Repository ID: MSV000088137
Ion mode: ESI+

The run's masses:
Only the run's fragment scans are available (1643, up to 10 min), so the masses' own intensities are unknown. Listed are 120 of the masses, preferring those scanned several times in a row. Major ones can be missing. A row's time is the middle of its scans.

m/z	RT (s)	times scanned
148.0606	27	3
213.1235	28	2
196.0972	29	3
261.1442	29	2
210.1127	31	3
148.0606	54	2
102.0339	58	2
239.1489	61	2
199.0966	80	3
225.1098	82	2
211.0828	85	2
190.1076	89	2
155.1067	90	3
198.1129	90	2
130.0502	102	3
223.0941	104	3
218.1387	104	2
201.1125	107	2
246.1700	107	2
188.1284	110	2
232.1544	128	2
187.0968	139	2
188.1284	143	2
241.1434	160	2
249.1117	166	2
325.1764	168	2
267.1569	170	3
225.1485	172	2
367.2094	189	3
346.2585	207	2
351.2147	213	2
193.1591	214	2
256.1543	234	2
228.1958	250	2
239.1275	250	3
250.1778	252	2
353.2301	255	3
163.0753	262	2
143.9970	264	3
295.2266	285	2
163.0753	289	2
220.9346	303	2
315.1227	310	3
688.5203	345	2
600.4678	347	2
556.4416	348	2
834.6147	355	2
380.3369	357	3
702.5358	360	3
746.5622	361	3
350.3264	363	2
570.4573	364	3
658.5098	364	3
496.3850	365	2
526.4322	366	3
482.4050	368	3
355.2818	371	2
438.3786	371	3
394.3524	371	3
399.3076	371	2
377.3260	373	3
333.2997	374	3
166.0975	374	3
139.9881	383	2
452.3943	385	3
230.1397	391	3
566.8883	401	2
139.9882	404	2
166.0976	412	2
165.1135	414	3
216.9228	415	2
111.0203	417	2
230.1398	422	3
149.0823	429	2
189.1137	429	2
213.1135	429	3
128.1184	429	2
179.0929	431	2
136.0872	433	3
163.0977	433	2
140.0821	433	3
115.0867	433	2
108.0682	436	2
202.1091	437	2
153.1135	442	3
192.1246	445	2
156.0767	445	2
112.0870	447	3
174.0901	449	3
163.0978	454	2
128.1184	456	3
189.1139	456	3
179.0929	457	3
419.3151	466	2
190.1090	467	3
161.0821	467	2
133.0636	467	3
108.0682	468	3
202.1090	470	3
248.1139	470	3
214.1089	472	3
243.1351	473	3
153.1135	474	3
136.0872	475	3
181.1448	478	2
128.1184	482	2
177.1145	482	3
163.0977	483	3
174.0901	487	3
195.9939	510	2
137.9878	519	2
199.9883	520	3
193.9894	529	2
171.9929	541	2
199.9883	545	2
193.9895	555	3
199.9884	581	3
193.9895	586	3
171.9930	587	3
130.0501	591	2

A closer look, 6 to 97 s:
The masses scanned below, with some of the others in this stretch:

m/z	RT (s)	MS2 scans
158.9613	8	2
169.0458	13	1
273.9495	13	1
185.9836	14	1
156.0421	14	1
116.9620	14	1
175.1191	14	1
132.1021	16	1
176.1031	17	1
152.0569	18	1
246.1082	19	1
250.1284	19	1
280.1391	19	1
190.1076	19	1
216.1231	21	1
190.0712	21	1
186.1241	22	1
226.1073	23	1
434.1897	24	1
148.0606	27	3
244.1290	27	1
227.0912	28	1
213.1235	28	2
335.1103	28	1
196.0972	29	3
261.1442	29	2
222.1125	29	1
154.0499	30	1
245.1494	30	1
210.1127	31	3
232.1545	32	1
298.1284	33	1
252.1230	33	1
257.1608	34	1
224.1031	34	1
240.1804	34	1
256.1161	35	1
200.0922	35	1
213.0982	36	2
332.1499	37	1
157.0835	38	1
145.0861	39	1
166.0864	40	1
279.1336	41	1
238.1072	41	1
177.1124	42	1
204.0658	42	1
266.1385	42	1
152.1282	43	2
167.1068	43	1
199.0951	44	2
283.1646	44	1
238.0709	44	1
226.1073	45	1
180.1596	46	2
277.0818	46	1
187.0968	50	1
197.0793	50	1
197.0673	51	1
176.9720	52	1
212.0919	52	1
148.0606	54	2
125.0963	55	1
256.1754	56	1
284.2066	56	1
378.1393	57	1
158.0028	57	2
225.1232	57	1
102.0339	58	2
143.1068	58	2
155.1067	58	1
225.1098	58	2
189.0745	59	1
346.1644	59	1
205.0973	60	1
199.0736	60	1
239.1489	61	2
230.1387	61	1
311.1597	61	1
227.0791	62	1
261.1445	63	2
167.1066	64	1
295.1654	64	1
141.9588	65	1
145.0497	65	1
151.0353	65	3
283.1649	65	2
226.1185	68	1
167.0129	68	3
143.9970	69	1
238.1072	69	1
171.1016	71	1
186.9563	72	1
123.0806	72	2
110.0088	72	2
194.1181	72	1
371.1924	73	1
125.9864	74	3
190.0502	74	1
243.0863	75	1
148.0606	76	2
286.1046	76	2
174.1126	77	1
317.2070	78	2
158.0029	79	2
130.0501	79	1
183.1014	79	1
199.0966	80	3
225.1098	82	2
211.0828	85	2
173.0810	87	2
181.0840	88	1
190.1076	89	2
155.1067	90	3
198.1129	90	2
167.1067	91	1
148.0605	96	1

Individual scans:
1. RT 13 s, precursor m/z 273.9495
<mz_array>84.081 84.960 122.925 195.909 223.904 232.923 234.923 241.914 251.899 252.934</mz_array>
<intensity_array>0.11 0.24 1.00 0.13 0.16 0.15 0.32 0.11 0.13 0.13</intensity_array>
Reads as inorganic or metal-containing ion.

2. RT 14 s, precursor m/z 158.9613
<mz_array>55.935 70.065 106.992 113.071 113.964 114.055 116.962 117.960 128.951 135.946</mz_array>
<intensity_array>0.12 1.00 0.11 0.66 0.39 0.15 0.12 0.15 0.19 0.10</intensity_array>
Reads as salt cluster ion. A better scan would help confirm this.

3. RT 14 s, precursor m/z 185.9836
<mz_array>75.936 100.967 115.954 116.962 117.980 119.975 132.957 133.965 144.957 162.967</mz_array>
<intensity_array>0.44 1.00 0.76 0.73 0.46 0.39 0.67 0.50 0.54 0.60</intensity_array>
Reads as inorganic or metal-containing ion.

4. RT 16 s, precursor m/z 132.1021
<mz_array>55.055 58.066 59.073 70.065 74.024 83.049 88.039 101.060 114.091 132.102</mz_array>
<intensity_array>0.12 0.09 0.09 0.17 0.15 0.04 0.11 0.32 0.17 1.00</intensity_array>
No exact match. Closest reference: 5-aminopentanoate, NCCCCC(=O)O ([M+H]+ 118.0863), shifted by +14.0157 (+CH2). Likely C6H13NO2, observed as [M+H]+. Treat the relationship as a lead only.
Peaks:
132.102 precursor
114.091 C6H12NO+ (H2O lost)
101.060 C5H9O2+ (CH5N lost)
83.049 C5H7O+
70.065 C4H8N+ (C2H6O2 lost)
58.066 C3H8N+ (C3H6O2 lost)
55.055 C4H7+ (C2H7NO2 lost)

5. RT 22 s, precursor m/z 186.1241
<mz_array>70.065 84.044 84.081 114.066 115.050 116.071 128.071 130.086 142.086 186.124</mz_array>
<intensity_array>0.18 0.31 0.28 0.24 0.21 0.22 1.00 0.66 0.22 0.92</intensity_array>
Ion formula probably C8H16N3O2+. Another ion of the same compound would help confirm this.
Peaks:
186.124 precursor
142.086 C7H12NO2+ (CH4N2 lost)
130.086 C6H12NO2+ (C2H4N2 lost)
128.071 C6H10NO2+ (C2H6N2 lost)
116.071 C5H10NO2+ (C3H6N2 lost)
115.050 C4H7N2O2+ (C4H9N lost)
114.066 C4H8N3O+ (C4H8O lost)
84.081 C5H10N+
84.044 C4H6NO+
70.065 C4H8N+

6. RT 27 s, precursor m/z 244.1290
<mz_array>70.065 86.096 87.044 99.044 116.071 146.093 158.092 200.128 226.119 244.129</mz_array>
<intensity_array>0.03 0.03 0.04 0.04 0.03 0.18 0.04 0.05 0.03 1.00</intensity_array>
The ion is C10H18N3O4+.
Peaks:
244.129 precursor
226.119 C10H16N3O3+ (H2O lost)
158.092 C6H12N3O2+ (C4H6O2 lost)
146.093 C5H12N3O2+ (C5H6O2 lost)
116.071 C5H10NO2+
99.044 C5H7O2+
87.044 C4H7O2+
86.096 C5H12N+
70.065 C4H8N+

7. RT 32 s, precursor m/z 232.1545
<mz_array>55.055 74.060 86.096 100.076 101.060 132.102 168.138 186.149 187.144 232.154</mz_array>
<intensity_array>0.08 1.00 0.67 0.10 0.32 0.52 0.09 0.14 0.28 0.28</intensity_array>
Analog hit: Thr-Ile | CCC(C)C(NC(=O)C(N)C(C)O)C(=O)O | [M+H]+ | delta -0.9952 | +CH -N. That gives C11H21NO4 ([M+H]+). The link is tentative.
Peaks:
232.154 precursor
186.149 C10H20NO2+ (CH2O2 lost)
168.138 C10H18NO+ (CH2O2 + H2O lost)
132.102 C6H14NO2+
101.060 C5H9O2+
100.076 C5H10NO+
86.096 C5H12N+
74.060 C3H8NO+
55.055 C4H7+

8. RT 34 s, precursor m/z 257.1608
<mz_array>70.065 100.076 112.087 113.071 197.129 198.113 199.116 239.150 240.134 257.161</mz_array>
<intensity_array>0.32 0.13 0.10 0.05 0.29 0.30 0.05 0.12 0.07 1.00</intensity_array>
Likely formula C11H20N4O3 ([M+H]+, ion C11H21N4O3+).
Peaks:
257.161 precursor
240.134 C11H18N3O3+ (NH3 lost)
239.150 C11H19N4O2+ (H2O lost)
198.113 C10H16NO3+ (CH5N3 lost)
197.129 C10H17N2O2+ (CH4N2O lost)
113.071 C5H9N2O+
112.087 C5H10N3+
100.076 C5H10NO+
70.065 C4H8N+

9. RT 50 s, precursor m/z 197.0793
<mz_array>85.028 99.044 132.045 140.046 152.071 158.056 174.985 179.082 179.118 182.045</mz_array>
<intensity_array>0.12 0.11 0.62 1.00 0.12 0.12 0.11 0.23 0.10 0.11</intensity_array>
Low-mass fragments fit 152.071 C8H10NO2+, 140.046 C5H6N3O2+, 99.044 C5H7O2+, 85.028 C4H5O2+. No confident formula. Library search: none.

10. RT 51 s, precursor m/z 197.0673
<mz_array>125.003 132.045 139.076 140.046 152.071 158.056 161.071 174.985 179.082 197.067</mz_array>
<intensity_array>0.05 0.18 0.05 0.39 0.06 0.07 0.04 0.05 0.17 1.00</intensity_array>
Likely formula C7H8N4O3 ([M+H]+, ion C7H9N4O3+).

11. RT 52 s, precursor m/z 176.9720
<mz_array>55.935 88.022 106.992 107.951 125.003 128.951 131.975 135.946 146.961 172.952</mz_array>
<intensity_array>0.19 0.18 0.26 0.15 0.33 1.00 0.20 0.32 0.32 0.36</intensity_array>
Reads as inorganic or metal-containing ion.

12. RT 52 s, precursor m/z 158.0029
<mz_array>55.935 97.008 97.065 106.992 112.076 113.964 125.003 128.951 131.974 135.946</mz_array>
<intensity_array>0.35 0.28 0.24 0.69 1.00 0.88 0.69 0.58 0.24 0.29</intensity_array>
Reads as iron adduct ion (FeC5H10O2+).

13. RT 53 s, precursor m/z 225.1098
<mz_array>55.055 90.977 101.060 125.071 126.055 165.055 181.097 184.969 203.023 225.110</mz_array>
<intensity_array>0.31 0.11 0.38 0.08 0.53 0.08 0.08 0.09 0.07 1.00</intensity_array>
Ion formula probably C10H18NaO4+.

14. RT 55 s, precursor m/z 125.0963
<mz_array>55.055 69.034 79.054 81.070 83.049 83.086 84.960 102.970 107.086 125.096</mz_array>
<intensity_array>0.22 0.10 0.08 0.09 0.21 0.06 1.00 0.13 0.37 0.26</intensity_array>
Ion formula probably C8H13O+. May be an in-source fragment. Some main peaks are unassigned, so the spectrum may be mixed.

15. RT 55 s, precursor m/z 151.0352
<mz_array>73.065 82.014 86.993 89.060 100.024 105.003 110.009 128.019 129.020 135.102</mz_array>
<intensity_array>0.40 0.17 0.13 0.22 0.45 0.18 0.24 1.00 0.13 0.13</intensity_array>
Reads as magnesium adduct ion (MgC5H7N2O2+).

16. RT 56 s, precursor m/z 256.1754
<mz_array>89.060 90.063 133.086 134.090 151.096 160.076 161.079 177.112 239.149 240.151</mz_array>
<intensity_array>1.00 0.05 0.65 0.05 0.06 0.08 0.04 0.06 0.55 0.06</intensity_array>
Best structure, with high confidence: pentaethylene glycol, OCCOCCOCCOCCOCCO (C10H22O6, [M+NH4]+). Likely class: Organooxygen compounds.
Possible structures for C10H22O6 [M+NH4]+ (probability):
pentaethylene glycol, OCCOCCOCCOCCOCCO, p=0.90
other, p=0.10
Peaks:
239.149 C10H23O6+ (NH3 lost)
177.112 C8H17O4+
151.096 C6H15O4+
133.086 C6H13O3+
89.060 C4H9O2+

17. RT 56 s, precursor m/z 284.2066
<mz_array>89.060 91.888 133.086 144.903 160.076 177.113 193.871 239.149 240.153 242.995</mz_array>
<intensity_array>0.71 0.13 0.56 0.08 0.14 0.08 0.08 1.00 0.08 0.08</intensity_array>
Likely formula C12H26O6 ([M+NH4]+, ion C12H30NO6+). Likely class: Organooxygen compounds. A better scan would help confirm this.
Possible structures for C12H26O6 [M+NH4]+ (probability):
3,6,9,12,15-Pentaoxaheptadecan-1-ol, CCOCCOCCOCCOCCOCCO, p=0.33
other, p=0.67
Peaks:
239.149 C10H23O6+ (C2H7N lost)
133.086 C6H13O3+
89.060 C4H9O2+

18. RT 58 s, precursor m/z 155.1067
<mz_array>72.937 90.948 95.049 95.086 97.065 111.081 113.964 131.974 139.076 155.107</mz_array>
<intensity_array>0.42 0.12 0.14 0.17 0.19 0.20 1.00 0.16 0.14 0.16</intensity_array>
Likely formula C9H14O2 ([M+H]+, ion C9H15O2+). Some main peaks are unassigned, so the spectrum may be mixed.

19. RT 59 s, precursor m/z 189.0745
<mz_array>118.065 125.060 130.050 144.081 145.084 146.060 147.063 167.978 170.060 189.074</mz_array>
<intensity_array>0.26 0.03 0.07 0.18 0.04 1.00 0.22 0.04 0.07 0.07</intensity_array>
Low-mass fragments fit 130.050 C5H8NO3+. No confident formula. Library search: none.

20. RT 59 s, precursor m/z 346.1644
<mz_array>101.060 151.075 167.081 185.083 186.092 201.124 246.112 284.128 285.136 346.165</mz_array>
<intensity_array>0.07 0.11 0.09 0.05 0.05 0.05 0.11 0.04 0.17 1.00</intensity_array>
Ion formula probably C19H24NO5+.
Peaks:
346.165 precursor
285.136 C17H19NO3+•
284.128 C17H18NO3+ (C2H6O2 lost)
246.112 C14H16NO3+
186.092 C12H12NO+
185.083 C12H11NO+•
151.075 C9H11O2+
101.060 C5H9O2+

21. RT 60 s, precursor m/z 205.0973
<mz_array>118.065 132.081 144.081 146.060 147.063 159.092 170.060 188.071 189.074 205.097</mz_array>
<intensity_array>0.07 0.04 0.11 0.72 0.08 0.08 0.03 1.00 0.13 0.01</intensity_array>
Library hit: Tryptophan; C11H12N2O2; [M+H]+; NC(Cc1c[nH]c2ccccc12)C(=O)O. The isomer O=C(O)CNCc1c[nH]c2ccccc12 fits about as well. (Organoheterocyclic compounds / Indoles and derivatives).
Peaks:
205.097 precursor
188.071 C11H10NO2+ (NH3 lost)
170.060 C11H8NO+ (H2O + NH3 lost)
159.092 C10H11N2+ (CH2O2 lost)
146.060 C9H8NO+ (C2H5NO lost)
144.081 C10H10N+ (CH3NO2 lost)
132.081 C9H10N+ (C2H3NO2 lost)
118.065 C8H8N+ (C3H5NO2 lost)

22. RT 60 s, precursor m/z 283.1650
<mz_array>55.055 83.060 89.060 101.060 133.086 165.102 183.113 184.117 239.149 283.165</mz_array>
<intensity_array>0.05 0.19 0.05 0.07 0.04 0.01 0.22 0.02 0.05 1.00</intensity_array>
Ion formula probably C14H23N2O4+.
Possible structures for C14H23N2O4 [M]+ (probability):
Cc1n(CCCCC(=O)O)cc[n+]1CCCCC(=O)O (in silico), p=0.16
other, p=0.84
Peaks:
283.165 precursor
183.113 C9H15N2O2+
101.060 C5H9O2+
83.060 C4H7N2+
55.055 C4H7+

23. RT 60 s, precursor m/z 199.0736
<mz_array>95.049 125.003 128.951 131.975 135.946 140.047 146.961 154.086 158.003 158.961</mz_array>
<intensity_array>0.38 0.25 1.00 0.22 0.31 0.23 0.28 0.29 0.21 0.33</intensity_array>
Reads as calcium adduct ion (CaC5H16N2O2Na+).

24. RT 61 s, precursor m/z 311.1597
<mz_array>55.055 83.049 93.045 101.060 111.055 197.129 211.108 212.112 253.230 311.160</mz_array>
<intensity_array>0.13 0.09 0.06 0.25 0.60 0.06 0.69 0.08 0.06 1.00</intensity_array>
Ion formula probably C15H23N2O5+. A better scan would help confirm this.
Peaks:
311.160 precursor
211.108 C10H15N2O3+
197.129 C10H17N2O2+
111.055 C5H7N2O+
101.060 C5H9O2+
93.045 C5H5N2+
83.049 C5H7O+
55.055 C4H7+

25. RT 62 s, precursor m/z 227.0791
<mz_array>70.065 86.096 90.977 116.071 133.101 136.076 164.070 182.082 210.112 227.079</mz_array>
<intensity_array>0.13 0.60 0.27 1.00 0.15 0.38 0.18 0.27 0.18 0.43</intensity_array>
Appears at about the same time as scan 21, and together they fit one molecule, C11H12N2O2, as [M+H]+ there and [M+Na]+ here. The ion is then C11H12N2NaO2+.
Peaks:
227.079 precursor
182.082 C10H11N2Na+•
164.070 C9H10NO2+ (C2H2NNa lost)
136.076 C8H10NO+ (C3H2NNaO lost)
116.071 C5H10NO2+
70.065 C4H8N+

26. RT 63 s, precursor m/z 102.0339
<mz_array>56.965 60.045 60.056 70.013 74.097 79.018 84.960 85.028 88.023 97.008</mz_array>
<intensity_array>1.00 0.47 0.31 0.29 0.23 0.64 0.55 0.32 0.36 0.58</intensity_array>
No confident formula. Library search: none.

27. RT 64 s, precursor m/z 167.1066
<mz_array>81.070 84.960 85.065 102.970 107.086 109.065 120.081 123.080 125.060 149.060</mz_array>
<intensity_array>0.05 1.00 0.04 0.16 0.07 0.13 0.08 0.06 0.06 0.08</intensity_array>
Likely formula C10H14O2 ([M+H]+, ion C10H15O2+). Some main peaks are unassigned, so the spectrum may be mixed.

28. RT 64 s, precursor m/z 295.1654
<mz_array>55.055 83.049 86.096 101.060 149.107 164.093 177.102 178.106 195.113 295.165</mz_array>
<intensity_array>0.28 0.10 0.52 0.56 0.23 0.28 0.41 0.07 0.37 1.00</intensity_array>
Likely formula C15H22N2O4 ([M+H]+, ion C15H23N2O4+). Likely class: Carboxylic acids and derivatives. A better scan would help confirm this.
Possible structures for C15H22N2O4 [M+H]+ (probability):
H-Leu-Tyr-OH, CC(C)CC(N)C(=O)NC(Cc1ccc(O)cc1)C(=O)O, p=0.15
Ile-Tyr, CCC(C)C(N)C(=O)NC(Cc1ccc(O)cc1)C(=O)O, p=0.09
other, p=0.76
Peaks:
295.165 precursor
195.113 C10H15N2O2+
177.102 C10H13N2O+
149.107 C9H13N2+
101.060 C5H9O2+
86.096 C5H12N+
83.049 C5H7O+
55.055 C4H7+

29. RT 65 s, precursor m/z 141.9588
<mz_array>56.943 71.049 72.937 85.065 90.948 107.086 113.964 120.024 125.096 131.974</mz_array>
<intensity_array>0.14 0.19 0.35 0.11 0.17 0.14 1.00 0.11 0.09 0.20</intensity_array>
Reads as iron adduct ion (FeC3H4NO2+).

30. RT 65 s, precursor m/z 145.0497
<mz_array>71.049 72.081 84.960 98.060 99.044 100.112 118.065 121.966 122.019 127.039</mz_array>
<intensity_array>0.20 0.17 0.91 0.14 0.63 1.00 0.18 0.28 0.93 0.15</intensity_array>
The ion is C6H9O4+. Some main peaks are unassigned, so the spectrum may be mixed.

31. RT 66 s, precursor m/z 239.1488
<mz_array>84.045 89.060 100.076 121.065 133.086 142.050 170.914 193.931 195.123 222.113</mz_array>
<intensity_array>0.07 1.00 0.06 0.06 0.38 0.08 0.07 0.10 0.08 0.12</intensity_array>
Appears at about the same time as scan 16, and the two masses fit one molecule, C10H22O6, as [M+NH4]+ there and [M+H]+ here. Tentatively pentaethylene glycol, OCCOCCOCCOCCOCCO or a related isomer (C10H22O6, [M+H]+). Likely class: Organooxygen compounds.
Possible structures for C10H22O6 [M+H]+ (probability):
pentaethylene glycol, OCCOCCOCCOCCOCCO, p=0.43
other, p=0.57
Peaks:
195.123 C8H19O5+ (C2H4O lost)
133.086 C6H13O3+
121.065 C8H9O+
89.060 C4H9O2+

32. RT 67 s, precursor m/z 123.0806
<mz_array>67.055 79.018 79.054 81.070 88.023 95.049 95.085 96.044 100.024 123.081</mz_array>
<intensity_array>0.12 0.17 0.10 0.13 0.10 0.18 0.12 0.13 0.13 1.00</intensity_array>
Likely formula C8H10O ([M+H]+, ion C8H11O+).
Possible structures for C8H10O [M+H]+ (probability):
1-Phenylethanol, CC(O)c1ccccc1, p=0.12
2-Phenylethanol, OCCc1ccccc1, p=0.05
2-Methylbenzyl alcohol, Cc1ccccc1CO, p=0.05
other, p=0.78
Peaks:
123.081 precursor
95.085 C7H11+ (CO lost)
95.049 C6H7O+ (C2H4 lost)
81.070 C6H9+ (C2H2O lost)
79.054 C6H7+ (C2H4O lost)
79.018 C5H3O+ (C3H8 lost)
67.055 C5H7+ (C3H4O lost)

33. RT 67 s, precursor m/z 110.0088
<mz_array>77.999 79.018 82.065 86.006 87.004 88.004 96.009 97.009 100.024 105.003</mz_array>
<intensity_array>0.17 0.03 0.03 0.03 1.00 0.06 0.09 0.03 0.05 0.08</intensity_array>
Reads as magnesium adduct ion (MgC3H4NO2+).

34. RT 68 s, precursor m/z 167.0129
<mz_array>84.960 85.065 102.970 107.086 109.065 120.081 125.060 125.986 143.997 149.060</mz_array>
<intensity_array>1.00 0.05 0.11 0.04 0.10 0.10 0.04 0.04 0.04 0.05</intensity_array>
Reads as calcium adduct ion (CaC5H7N2O2+).

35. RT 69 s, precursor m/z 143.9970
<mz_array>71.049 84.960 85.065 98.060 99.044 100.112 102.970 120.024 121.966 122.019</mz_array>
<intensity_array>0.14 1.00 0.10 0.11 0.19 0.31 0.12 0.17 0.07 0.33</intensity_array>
No confident formula. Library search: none.

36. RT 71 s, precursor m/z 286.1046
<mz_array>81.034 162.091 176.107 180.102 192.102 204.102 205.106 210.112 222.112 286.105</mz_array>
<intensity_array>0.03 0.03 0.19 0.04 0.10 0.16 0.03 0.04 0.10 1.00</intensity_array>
Ion formula probably C14H17NNaO4+. Another ion of the same compound would help confirm this.
Peaks:
286.105 precursor
222.112 C12H16NO3+ (C2HNaO lost)
210.112 C11H16NO3+ (C3HNaO lost)
204.102 C12H14NO2+ (C2H3NaO2 lost)
192.102 C11H14NO2+ (C3H3NaO2 lost)
180.102 C10H14NO2+
176.107 C11H14NO+
162.091 C10H12NO+
81.034 C5H5O+

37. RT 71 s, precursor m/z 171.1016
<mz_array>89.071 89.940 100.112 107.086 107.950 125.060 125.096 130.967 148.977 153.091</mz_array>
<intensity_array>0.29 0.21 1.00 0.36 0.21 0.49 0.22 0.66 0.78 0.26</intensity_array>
Likely formula C9H14O3 ([M+H]+, ion C9H15O3+). Some main peaks are unassigned, so the spectrum may be mixed.

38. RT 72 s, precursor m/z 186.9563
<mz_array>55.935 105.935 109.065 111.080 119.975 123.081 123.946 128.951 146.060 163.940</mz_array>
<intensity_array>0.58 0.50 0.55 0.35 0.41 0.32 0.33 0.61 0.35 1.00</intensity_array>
Reads as inorganic or metal-containing ion.

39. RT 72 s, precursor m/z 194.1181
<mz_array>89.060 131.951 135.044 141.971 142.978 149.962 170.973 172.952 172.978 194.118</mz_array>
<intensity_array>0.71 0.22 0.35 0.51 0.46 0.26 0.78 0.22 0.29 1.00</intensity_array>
Ion formula probably C11H16NO2+. A better scan would help confirm this. Some main peaks are unassigned, so the spectrum may be mixed.

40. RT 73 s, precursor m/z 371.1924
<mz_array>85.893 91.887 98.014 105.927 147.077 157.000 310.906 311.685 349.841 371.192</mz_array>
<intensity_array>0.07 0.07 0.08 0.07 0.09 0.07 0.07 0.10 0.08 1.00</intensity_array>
Ion formula probably C16H27N4O6+. Another ion of the same compound would help confirm this.

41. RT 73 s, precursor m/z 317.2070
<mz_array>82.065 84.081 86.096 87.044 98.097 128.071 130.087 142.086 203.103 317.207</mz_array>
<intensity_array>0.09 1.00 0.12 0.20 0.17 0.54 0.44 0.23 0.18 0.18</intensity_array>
Likely formula C15H28N2O5 ([M+H]+, ion C15H29N2O5+). Likely class: Carboxylic acids and derivatives.
Peaks:
317.207 precursor
203.103 C8H15N2O4+
142.086 C7H12NO2+
130.087 C6H12NO2+
128.071 C6H10NO2+
98.097 C6H12N+
87.044 C4H7O2+
86.096 C5H12N+
84.081 C5H10N+
82.065 C5H8N+

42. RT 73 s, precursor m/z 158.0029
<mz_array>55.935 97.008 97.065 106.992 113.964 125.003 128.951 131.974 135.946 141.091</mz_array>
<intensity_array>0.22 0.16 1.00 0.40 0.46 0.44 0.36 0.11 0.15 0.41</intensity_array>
Reads as iron adduct ion (FeC5H10O2+).

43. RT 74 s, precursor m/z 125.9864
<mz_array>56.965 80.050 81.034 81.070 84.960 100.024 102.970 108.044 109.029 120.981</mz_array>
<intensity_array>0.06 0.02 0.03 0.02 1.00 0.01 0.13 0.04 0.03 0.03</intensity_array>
Reads as calcium adduct ion (CaC3H4NO2+).

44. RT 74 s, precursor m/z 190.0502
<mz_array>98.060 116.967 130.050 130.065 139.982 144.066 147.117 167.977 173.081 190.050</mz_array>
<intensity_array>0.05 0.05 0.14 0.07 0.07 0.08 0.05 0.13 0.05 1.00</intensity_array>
The ion is C10H8NO3+. A better scan would help confirm this.

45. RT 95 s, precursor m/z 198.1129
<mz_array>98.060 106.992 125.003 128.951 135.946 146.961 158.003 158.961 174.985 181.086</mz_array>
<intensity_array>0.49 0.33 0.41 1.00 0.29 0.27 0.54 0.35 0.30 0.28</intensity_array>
The ion is C10H16NO3+. A better scan would help confirm this. Some main peaks are unassigned, so the spectrum may be mixed.

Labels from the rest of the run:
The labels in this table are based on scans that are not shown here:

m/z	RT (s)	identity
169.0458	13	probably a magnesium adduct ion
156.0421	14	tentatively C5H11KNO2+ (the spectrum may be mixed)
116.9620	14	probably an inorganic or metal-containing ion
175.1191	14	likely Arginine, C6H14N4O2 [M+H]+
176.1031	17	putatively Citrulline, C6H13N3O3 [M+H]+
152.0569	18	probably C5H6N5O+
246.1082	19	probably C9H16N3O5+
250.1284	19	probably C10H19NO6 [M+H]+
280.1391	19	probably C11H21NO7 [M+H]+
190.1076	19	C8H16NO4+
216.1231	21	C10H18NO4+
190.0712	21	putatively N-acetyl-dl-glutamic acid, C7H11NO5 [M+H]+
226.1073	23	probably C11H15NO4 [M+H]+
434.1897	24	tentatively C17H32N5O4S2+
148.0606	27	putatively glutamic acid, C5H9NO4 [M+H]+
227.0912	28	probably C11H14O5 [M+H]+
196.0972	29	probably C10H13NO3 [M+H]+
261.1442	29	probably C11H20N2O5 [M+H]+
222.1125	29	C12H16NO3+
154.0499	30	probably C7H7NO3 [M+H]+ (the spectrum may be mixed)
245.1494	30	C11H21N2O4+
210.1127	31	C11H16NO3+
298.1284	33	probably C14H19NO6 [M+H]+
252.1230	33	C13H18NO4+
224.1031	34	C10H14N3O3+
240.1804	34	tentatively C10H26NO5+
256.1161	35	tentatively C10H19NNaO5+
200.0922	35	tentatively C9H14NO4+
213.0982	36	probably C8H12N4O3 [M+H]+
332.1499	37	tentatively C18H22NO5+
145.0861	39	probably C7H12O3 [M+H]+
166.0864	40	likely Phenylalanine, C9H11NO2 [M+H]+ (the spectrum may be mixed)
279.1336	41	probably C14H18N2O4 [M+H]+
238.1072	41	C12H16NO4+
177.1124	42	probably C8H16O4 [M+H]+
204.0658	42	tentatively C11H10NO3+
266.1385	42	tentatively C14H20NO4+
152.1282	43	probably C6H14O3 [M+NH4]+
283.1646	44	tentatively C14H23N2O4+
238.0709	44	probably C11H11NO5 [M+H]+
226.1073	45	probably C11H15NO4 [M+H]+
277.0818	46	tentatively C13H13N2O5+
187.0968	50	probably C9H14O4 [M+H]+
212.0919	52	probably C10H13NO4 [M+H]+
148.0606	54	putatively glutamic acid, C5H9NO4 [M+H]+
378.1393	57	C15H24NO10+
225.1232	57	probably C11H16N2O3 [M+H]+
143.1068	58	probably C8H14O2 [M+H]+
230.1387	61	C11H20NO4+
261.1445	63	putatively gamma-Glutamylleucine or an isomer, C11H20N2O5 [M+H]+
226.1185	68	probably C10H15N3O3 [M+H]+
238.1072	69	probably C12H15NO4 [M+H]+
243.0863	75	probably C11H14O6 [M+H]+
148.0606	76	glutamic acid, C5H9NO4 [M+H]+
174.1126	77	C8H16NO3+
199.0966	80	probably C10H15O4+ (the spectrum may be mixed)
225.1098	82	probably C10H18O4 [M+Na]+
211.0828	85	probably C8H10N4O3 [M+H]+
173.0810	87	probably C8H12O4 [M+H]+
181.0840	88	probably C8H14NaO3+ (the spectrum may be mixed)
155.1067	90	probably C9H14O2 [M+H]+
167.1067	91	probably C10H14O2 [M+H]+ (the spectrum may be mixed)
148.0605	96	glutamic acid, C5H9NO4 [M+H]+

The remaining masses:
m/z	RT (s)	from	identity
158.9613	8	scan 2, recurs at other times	probably a salt cluster ion (perhaps background, or a peak's tail)
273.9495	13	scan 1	probably an inorganic or metal-containing ion
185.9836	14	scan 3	probably an inorganic or metal-containing ion
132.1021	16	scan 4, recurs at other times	probably C6H13NO2 [M+H]+ (perhaps background, or a peak's tail)
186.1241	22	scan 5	tentatively C8H16N3O2+
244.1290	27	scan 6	C10H18N3O4+
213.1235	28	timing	probably [M+NH4]+ of the molecule that gives 196.0972 (C10H13NO3)
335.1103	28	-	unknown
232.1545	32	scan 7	probably C11H21NO4 [M+H]+
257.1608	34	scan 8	probably C11H20N4O3 [M+H]+
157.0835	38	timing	probably [M+Na]+ of the molecule that gives 152.1282 (C6H14O3)
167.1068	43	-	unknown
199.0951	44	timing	probably [M+Na]+ of the molecule that gives 177.1124 (C8H16O4)
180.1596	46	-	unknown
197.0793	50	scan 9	unknown
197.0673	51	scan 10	probably C7H8N4O3 [M+H]+
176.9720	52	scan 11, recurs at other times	probably an inorganic or metal-containing ion (perhaps background, or a peak's tail)
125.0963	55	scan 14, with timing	probably [M+H-H2O]+ of the molecule that gives 143.1068 (C8H14O2)
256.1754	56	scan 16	pentaethylene glycol, C10H22O6 [M+NH4]+, usually a lab contaminant
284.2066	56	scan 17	probably C12H26O6 [M+NH4]+
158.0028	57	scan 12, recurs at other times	probably an iron adduct ion (perhaps background, or a peak's tail)
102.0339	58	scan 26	unknown
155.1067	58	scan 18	probably C9H14O2 [M+H]+ (the spectrum may be mixed)
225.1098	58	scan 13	tentatively C10H18NaO4+
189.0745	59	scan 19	unknown
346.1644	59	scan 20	tentatively C19H24NO5+
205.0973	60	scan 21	putatively Tryptophan or an isomer, C11H12N2O2 [M+H]+
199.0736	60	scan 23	probably a calcium adduct ion
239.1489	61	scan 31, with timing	probably [M+H]+ of the molecule that gives 256.1754 (pentaethylene glycol), usually a lab contaminant
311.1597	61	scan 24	tentatively C15H23N2O5+
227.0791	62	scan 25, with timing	probably [M+Na]+ of the molecule that gives 205.0973 (putatively Tryptophan or an isomer)
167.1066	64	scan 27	probably C10H14O2 [M+H]+ (the spectrum may be mixed)
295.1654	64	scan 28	probably C15H22N2O4 [M+H]+
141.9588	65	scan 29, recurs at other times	probably an iron adduct ion (perhaps background, or a peak's tail)
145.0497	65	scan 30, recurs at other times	probably C6H9O4+ (the spectrum may be mixed) (perhaps background, or a peak's tail)
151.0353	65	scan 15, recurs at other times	probably a magnesium adduct ion (perhaps background, or a peak's tail)
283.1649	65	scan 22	tentatively C14H23N2O4+
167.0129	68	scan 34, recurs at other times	probably a calcium adduct ion (perhaps background, or a peak's tail)
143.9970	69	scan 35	unknown
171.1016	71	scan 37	probably C9H14O3 [M+H]+ (the spectrum may be mixed)
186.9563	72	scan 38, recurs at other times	probably an inorganic or metal-containing ion (perhaps background, or a peak's tail)
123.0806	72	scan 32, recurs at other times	probably C8H10O [M+H]+ (perhaps background, or a peak's tail)
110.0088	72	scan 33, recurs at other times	probably a magnesium adduct ion (perhaps background, or a peak's tail)
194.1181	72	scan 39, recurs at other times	tentatively C11H16NO2+ (the spectrum may be mixed) (perhaps background, or a peak's tail)
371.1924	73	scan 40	tentatively C16H27N4O6+
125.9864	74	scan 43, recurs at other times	probably a calcium adduct ion (perhaps background, or a peak's tail)
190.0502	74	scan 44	probably C10H8NO3+
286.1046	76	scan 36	tentatively C14H17NNaO4+
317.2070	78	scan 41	probably C15H28N2O5 [M+H]+
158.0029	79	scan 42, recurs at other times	probably an iron adduct ion (perhaps background, or a peak's tail)
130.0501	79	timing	probably [M+H-H2O]+ of the molecule that gives 148.0606 (glutamic acid)
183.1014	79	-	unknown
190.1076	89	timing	probably [M+NH4]+ of the molecule that gives 173.0810 (C8H12O4)
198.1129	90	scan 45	probably C10H16NO3+ (the spectrum may be mixed)

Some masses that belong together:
- At 29 s, 2 masses probably come from one molecule, C10H13NO3: 196.0972 [M+H]+ and 213.1235 [M+NH4]+.
- At 42 s, 2 masses probably come from one molecule, C8H16O4: 177.1124 [M+H]+ and 199.0951 [M+Na]+.
- At 43 s, 2 masses probably come from one molecule, C6H14O3: 152.1282 [M+NH4]+ and 157.0835 [M+Na]+.
- At 56 s, 2 masses probably come from one molecule, pentaethylene glycol (C10H22O6), usually a lab contaminant: 256.1754 [M+NH4]+ and 239.1489 [M+H]+.
- At 58 s, 2 masses probably come from one molecule, C8H14O2: 143.1068 [M+H]+ and 125.0963 [M+H-H2O]+.
- At 60 s, 2 masses probably come from one molecule, putatively Tryptophan or an isomer (C11H12N2O2): 205.0973 [M+H]+ and 227.0791 [M+Na]+.
- At 76 s, 2 masses probably come from one molecule, glutamic acid (C5H9NO4): 148.0606 [M+H]+ and 130.0501 [M+H-H2O]+.
- At 87 s, 2 masses probably come from one molecule, C8H12O4: 173.0810 [M+H]+ and 190.1076 [M+NH4]+.